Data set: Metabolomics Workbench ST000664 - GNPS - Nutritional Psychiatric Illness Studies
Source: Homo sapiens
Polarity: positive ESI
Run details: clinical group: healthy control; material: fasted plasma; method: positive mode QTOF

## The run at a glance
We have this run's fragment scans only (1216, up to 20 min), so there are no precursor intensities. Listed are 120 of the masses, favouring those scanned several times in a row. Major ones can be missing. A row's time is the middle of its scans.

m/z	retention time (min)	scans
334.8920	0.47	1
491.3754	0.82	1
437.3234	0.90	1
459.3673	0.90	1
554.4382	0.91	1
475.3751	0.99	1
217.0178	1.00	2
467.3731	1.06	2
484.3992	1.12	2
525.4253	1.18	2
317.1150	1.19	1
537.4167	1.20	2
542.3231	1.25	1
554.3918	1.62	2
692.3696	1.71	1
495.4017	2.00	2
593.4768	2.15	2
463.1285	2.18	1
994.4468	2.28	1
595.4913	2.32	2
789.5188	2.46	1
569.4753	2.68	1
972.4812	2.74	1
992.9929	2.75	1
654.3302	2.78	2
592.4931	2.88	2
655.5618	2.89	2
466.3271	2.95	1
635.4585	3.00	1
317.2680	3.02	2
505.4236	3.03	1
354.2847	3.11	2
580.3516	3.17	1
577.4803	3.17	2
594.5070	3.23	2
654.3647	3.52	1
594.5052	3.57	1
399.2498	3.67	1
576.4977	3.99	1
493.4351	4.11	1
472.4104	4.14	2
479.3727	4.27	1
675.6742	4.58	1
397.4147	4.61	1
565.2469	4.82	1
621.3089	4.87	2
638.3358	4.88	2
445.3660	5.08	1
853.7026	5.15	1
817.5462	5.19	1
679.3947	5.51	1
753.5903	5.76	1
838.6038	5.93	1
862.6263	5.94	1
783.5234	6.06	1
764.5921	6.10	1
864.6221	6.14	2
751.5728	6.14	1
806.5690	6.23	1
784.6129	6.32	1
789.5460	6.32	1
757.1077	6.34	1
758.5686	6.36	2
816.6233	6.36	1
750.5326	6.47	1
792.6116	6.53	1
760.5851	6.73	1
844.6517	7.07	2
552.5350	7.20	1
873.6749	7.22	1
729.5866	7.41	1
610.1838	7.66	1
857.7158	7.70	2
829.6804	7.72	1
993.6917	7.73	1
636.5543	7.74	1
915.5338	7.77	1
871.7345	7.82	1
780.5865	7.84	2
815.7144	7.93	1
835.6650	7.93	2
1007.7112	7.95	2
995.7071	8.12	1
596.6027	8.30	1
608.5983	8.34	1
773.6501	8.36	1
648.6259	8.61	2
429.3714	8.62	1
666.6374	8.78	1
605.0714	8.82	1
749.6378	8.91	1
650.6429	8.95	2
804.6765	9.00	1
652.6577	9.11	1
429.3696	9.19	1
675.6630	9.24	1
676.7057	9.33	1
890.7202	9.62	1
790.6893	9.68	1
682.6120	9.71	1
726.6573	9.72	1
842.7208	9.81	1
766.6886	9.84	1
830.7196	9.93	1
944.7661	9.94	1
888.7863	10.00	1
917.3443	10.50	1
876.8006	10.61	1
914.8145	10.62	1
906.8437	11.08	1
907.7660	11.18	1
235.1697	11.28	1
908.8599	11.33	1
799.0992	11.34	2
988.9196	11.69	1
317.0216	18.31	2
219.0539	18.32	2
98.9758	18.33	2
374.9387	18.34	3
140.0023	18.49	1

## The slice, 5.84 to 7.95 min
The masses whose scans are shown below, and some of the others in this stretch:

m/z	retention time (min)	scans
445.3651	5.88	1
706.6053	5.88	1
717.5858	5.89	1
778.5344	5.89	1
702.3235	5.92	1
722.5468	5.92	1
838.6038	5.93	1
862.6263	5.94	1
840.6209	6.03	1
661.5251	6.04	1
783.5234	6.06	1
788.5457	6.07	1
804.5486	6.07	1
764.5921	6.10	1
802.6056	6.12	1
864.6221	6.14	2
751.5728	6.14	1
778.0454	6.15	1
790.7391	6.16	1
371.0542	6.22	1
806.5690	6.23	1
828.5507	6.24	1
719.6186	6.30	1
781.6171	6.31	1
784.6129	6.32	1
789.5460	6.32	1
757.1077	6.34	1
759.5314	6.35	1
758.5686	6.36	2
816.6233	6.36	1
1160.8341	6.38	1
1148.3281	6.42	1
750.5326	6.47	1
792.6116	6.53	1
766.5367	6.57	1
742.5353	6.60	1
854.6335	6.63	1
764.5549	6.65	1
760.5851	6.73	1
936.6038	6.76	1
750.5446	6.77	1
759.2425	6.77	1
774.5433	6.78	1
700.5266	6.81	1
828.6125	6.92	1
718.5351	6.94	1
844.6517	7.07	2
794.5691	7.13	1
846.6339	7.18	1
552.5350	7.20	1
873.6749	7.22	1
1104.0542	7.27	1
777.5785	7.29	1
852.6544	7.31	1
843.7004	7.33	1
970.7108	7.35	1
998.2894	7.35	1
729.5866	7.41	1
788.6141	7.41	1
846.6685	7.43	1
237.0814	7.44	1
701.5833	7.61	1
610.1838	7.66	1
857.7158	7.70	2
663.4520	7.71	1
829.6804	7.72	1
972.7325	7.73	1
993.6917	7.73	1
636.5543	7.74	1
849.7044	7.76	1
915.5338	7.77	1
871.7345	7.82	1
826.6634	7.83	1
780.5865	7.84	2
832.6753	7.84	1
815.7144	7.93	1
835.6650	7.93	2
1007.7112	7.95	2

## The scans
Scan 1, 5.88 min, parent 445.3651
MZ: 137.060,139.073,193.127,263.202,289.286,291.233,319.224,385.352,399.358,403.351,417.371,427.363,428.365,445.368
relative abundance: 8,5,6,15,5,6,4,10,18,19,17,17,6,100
Ion formula C29H49O3+; adduct and structure open. A better scan would help confirm this.

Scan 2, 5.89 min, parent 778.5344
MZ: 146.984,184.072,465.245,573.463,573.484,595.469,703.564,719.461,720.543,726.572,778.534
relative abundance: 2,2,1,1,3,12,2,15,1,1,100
Best ion formula, uncertain: C42H78NNaO8P+. Confidence 0.51.
Peak assignments: 778.534 C42H78NNaO8P+ precursor; 719.461 C39H69NaO8P+; 146.984 C4H4O4P+

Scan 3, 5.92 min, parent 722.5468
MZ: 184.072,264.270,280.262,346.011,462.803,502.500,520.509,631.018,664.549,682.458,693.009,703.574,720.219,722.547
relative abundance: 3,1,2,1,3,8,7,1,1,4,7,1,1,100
Ion formula C40H78NNaO6P+; adduct and structure open. This ion alone may not settle the call.

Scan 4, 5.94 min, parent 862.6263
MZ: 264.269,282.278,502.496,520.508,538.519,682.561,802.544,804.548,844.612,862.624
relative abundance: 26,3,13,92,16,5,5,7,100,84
A weak lead: Hex2Cer 34:1;O2, C46H87NO13, [M+H]+. Confidence 0.67.
Peak assignments: 862.624 C46H88NO13+ precursor; 844.612 C46H86NO12+; 804.548 C42H78NO13+; 682.561 C40H76NO7+; 538.519 C34H68NO3+; 520.508 C34H66NO2+; 502.496 C34H64NO+; 264.269 C18H34N+

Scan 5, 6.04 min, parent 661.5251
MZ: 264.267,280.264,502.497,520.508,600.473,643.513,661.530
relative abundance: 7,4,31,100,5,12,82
Probably PE-Cer 34:1;O2, C36H73N2O6P, as [M+H]+. Confidence 0.73.
Peak assignments: 661.530 C36H74N2O6P+ precursor; 600.473 C34H67NO5P+; 520.508 C34H66NO2+; 502.497 C34H64NO+; 280.264 C18H34NO+

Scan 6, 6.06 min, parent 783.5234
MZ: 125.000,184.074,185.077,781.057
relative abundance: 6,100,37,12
Probably PC 34:6;O, C42H72NO9P, as [M+NH4]+. Confidence 0.74.
Peak assignments: 184.074 C5H15NO4P+; 125.000 C2H6O4P+

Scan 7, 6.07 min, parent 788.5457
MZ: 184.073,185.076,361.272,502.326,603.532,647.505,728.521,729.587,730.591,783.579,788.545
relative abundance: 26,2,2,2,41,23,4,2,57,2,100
PS 36:2, C42H78NO10P, [M+H]+; phosphatidylserine by its class-specific fragments. Only the total of carbons and double bonds is known.
Peak assignments: 788.545 C42H79NO10P+ precursor; 728.521 C40H75NO8P+; 647.505 C36H72O7P+

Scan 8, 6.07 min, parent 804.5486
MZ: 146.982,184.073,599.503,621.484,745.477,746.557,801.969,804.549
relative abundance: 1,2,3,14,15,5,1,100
Ion C44H80NNaO8P+, likely [M+Na]+ of C44H80NO8P; structure open. Confidence 0.74. Likely class: Glycerophospholipids.
Peak assignments: 804.549 C44H80NNaO8P+ precursor; 745.477 C41H71NaO8P+; 146.982 C2H5NaO4P+

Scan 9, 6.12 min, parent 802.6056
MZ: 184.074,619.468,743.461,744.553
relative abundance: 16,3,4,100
Best ion formula, uncertain: C43H85N3O8P+. This ion alone may not settle the call. Confidence 0.60.
Peak assignments: 744.553 C41H79NO8P+; 184.074 C5H15NO4P+

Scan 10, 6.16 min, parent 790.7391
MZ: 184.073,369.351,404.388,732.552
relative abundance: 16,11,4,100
Best ion formula, uncertain: C54H96NO2+. Much of the strong signal is not assigned to this ion.

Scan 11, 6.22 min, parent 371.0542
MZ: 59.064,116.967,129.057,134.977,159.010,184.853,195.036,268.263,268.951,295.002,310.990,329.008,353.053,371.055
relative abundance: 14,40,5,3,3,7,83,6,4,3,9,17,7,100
Reads as metal adduct ion. Confidence 0.78.

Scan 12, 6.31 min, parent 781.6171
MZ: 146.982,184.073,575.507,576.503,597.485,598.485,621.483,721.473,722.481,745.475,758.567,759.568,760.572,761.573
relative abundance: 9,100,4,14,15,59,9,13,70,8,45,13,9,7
A weak lead: SM 40:4;O2, C45H85N2O6P, [M+H]+.

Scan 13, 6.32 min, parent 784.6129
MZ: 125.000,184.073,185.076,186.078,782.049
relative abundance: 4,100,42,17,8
Best ion formula, uncertain: C45H87NO7P+. A better scan would help confirm this. Confidence 0.61.
Peak assignments: 184.073 C5H15NO4P+

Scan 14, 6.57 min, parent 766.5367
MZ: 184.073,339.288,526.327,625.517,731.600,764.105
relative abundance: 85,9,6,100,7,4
Ion formula C43H77NO8P+; adduct and structure open.

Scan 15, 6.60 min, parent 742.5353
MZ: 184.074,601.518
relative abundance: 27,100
Ion formula C41H77NO8P+; adduct and structure open. Confidence 0.92. Likely class: Glycerophospholipids.
Peak assignments: 601.518 C39H69O4+; 184.074 C5H15NO4P+

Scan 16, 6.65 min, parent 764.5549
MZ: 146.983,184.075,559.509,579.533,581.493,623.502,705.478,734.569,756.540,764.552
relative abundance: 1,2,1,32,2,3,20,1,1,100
Probably PC O-34:3, C42H80NO7P, as [M+Na]+. This ion alone may not settle the call. Confidence 0.89.

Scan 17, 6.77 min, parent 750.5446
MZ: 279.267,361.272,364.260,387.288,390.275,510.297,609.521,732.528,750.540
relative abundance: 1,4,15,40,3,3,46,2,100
Ion formula C43H77NO7P+; adduct and structure open. Confidence 1.00. Likely class: Glycerophospholipids.
Peak assignments: 750.540 C43H77NO7P+ precursor; 510.297 C27H45NO6P+; 390.275 C20H41NO4P+; 387.288 C25H39O3+; 364.260 C18H39NO4P+; 361.272 C23H37O3+

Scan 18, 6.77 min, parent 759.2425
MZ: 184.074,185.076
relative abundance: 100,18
Ranked ion formulas (unconfirmed): C48H36N2NaO6+ 0.12.

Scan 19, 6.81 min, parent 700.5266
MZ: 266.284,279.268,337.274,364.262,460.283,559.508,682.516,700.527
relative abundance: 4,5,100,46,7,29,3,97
A weak lead: PE O-34:3, C39H74NO7P, [M+H]+. Confidence 0.58.
Peak assignments: 700.527 C39H75NO7P+ precursor; 559.508 C37H67O3+; 460.283 C23H43NO6P+; 337.274 C21H37O3+; 279.268 C19H35O+

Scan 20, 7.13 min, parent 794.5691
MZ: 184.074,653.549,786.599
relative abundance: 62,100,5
Best ion formula, uncertain: C45H81NO8P+.

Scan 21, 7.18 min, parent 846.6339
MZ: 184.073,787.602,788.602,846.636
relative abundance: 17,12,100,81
A weak lead: PC O-42:7, C50H88NO7P, [M+H]+. A better scan would help confirm this. Confidence 0.66.
Peak assignments: 846.636 C50H89NO7P+ precursor; 788.602 C47H83NO6P+; 787.602 C48H84O6P+; 184.073 C5H15NO4P+

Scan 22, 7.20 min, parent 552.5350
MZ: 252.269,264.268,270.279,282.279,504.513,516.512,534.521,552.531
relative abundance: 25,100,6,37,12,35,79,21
Fragments are those of a ceramide. Mass fits Cer 18:1;O2/17:0, C35H69NO3, as [M+H]+.
Peak assignments: 552.531 C35H70NO3+ precursor; 516.512 C35H66NO+; 504.513 C34H66NO+; 282.279 C18H36NO+; 270.279 C17H36NO+; 264.268 C18H34N+; 252.269 C17H34N+

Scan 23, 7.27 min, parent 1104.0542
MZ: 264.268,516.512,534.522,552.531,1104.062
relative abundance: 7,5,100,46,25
Elutes with scan 22, and the two masses fit one molecule, C35H69NO3, as [M+H]+ there and [2M+H]+ here. That would make the ion C70H139N2O6+.

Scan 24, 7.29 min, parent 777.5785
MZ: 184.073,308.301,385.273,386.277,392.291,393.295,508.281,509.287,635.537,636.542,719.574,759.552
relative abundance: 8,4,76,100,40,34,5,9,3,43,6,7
Best ion formula, uncertain: C46H82O7P+. This ion alone may not settle the call. Confidence 0.58.
Peak assignments: 719.574 C44H80O5P+; 392.291 C24H40O4+•

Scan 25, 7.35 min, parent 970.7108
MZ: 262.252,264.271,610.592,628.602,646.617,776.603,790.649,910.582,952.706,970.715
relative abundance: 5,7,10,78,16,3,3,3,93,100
A weak lead: Hex2Cer 42:3;O2, C54H99NO13, [M+H]+. Confidence 0.58.
Peak assignments: 970.715 C54H100NO13+ precursor; 952.706 C54H98NO12+; 646.617 C42H80NO3+; 628.602 C42H78NO2+; 610.592 C42H76NO+; 264.271 C18H34N+; 262.252 C18H32N+

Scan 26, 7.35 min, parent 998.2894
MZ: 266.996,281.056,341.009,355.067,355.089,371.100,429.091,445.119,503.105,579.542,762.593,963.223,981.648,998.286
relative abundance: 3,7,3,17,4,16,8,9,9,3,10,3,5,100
Reads as siloxane background ion. A better scan would help confirm this. Confidence 0.93.

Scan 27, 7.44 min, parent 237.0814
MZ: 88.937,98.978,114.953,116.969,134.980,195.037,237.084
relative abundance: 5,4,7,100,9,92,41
Reads as inorganic or metal-containing ion. Confidence 0.93.

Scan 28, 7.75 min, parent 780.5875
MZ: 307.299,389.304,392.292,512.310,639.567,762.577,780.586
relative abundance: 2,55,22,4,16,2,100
A weak lead: PE O-40:5, C45H82NO7P, [M+H]+. Confidence 0.52.
Peak assignments: 780.586 C45H83NO7P+ precursor; 762.577 C45H81NO6P+; 392.292 C20H43NO4P+; 389.304 C25H41O3+; 307.299 C21H39O+

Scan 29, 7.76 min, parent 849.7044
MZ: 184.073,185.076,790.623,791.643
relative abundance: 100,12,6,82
Ion formula C47H98N2O8P+; adduct and structure open. Confidence 0.95. Likely class: Glycerophospholipids.
Peak assignments: 184.073 C5H15NO4P+

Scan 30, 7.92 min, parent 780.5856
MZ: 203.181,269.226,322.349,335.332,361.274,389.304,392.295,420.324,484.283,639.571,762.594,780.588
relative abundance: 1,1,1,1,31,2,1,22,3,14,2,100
Ion C45H83NO7P+, likely [M+H]+ of C45H82NO7P; structure open. Confidence 1.00. Likely class: Glycerophospholipids.
Peak assignments: 780.588 C45H83NO7P+ precursor; 639.571 C43H75O3+; 484.283 C25H43NO6P+; 389.304 C25H41O3+; 361.274 C23H37O3+; 335.332 C23H43O+; 322.349 C22H44N+

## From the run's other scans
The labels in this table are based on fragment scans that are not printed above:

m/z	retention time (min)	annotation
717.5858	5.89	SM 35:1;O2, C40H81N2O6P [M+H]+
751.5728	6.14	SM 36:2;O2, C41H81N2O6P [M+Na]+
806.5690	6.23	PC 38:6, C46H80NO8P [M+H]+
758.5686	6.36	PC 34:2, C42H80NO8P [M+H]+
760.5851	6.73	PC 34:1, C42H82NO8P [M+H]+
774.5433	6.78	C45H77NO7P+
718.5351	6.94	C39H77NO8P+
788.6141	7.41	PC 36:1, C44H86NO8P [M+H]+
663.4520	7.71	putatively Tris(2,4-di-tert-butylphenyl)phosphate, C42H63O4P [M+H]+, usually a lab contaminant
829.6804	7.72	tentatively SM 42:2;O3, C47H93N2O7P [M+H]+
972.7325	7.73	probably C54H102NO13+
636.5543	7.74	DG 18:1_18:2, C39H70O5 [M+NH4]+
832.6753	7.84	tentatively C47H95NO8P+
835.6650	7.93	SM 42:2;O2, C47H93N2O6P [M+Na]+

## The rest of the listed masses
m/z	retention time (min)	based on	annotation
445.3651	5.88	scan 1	probably C29H49O3+
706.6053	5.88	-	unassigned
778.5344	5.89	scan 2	tentatively C42H78NNaO8P+
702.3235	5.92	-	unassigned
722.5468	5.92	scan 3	probably C40H78NNaO6P+
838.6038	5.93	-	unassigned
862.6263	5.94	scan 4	tentatively Hex2Cer 34:1;O2, C46H87NO13 [M+H]+
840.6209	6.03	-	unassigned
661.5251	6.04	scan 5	likely PE-Cer 34:1;O2, C36H73N2O6P [M+H]+
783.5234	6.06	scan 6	likely PC 34:6;O, C42H72NO9P [M+NH4]+
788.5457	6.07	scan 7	PS 36:2, C42H78NO10P [M+H]+
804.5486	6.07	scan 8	probably C44H80NO8P [M+Na]+
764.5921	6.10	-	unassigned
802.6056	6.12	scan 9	tentatively C43H85N3O8P+
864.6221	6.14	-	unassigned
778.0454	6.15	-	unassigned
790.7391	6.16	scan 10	tentatively C54H96NO2+ (the spectrum may be mixed)
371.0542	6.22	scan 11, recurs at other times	probably a metal adduct ion (perhaps background, or a peak's tail)
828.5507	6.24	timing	probably [M+Na]+ of the molecule that gives 806.5690 (PC 38:6)
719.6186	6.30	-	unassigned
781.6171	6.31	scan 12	tentatively SM 40:4;O2, C45H85N2O6P [M+H]+
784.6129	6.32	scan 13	tentatively C45H87NO7P+
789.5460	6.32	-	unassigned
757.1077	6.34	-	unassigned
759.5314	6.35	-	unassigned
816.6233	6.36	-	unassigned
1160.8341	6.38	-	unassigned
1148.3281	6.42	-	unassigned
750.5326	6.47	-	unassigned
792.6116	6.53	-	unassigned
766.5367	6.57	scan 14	probably C43H77NO8P+
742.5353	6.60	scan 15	C41H77NO8P+
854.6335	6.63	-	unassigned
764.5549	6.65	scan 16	likely PC O-34:3, C42H80NO7P [M+Na]+
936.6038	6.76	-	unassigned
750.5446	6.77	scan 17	C43H77NO7P+
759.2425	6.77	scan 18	unassigned
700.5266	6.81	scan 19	tentatively PE O-34:3, C39H74NO7P [M+H]+
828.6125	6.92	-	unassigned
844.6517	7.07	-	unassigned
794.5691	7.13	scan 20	tentatively C45H81NO8P+
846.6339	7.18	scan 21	tentatively PC O-42:7, C50H88NO7P [M+H]+
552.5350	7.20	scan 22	Cer 18:1;O2/17:0, C35H69NO3 [M+H]+
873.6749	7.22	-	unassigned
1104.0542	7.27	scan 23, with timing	probably [2M+H]+ of the molecule that gives 552.5350 (Cer 18:1;O2/17:0)
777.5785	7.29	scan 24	tentatively C46H82O7P+
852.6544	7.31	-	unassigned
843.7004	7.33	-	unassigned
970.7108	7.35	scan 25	tentatively Hex2Cer 42:3;O2, C54H99NO13 [M+H]+
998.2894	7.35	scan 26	probably a siloxane background ion
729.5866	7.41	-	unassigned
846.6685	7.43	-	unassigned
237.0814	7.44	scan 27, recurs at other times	probably an inorganic or metal-containing ion (perhaps background, or a peak's tail)
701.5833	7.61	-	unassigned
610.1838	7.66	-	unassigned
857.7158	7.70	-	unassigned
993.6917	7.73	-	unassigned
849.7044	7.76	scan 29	C47H98N2O8P+
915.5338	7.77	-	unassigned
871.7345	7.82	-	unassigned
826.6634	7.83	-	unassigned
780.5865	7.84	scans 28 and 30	tentatively PE O-40:5, C45H82NO7P [M+H]+
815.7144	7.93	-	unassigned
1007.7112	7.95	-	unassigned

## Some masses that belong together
- At 6.23 min, 2 masses probably come from one molecule, PC 38:6 (C46H80NO8P): 806.5690 [M+H]+ and 828.5507 [M+Na]+.
- At 7.20 min, 2 masses probably come from one molecule, Cer 18:1;O2/17:0 (C35H69NO3): 552.5350 [M+H]+ and 1104.0542 [2M+H]+.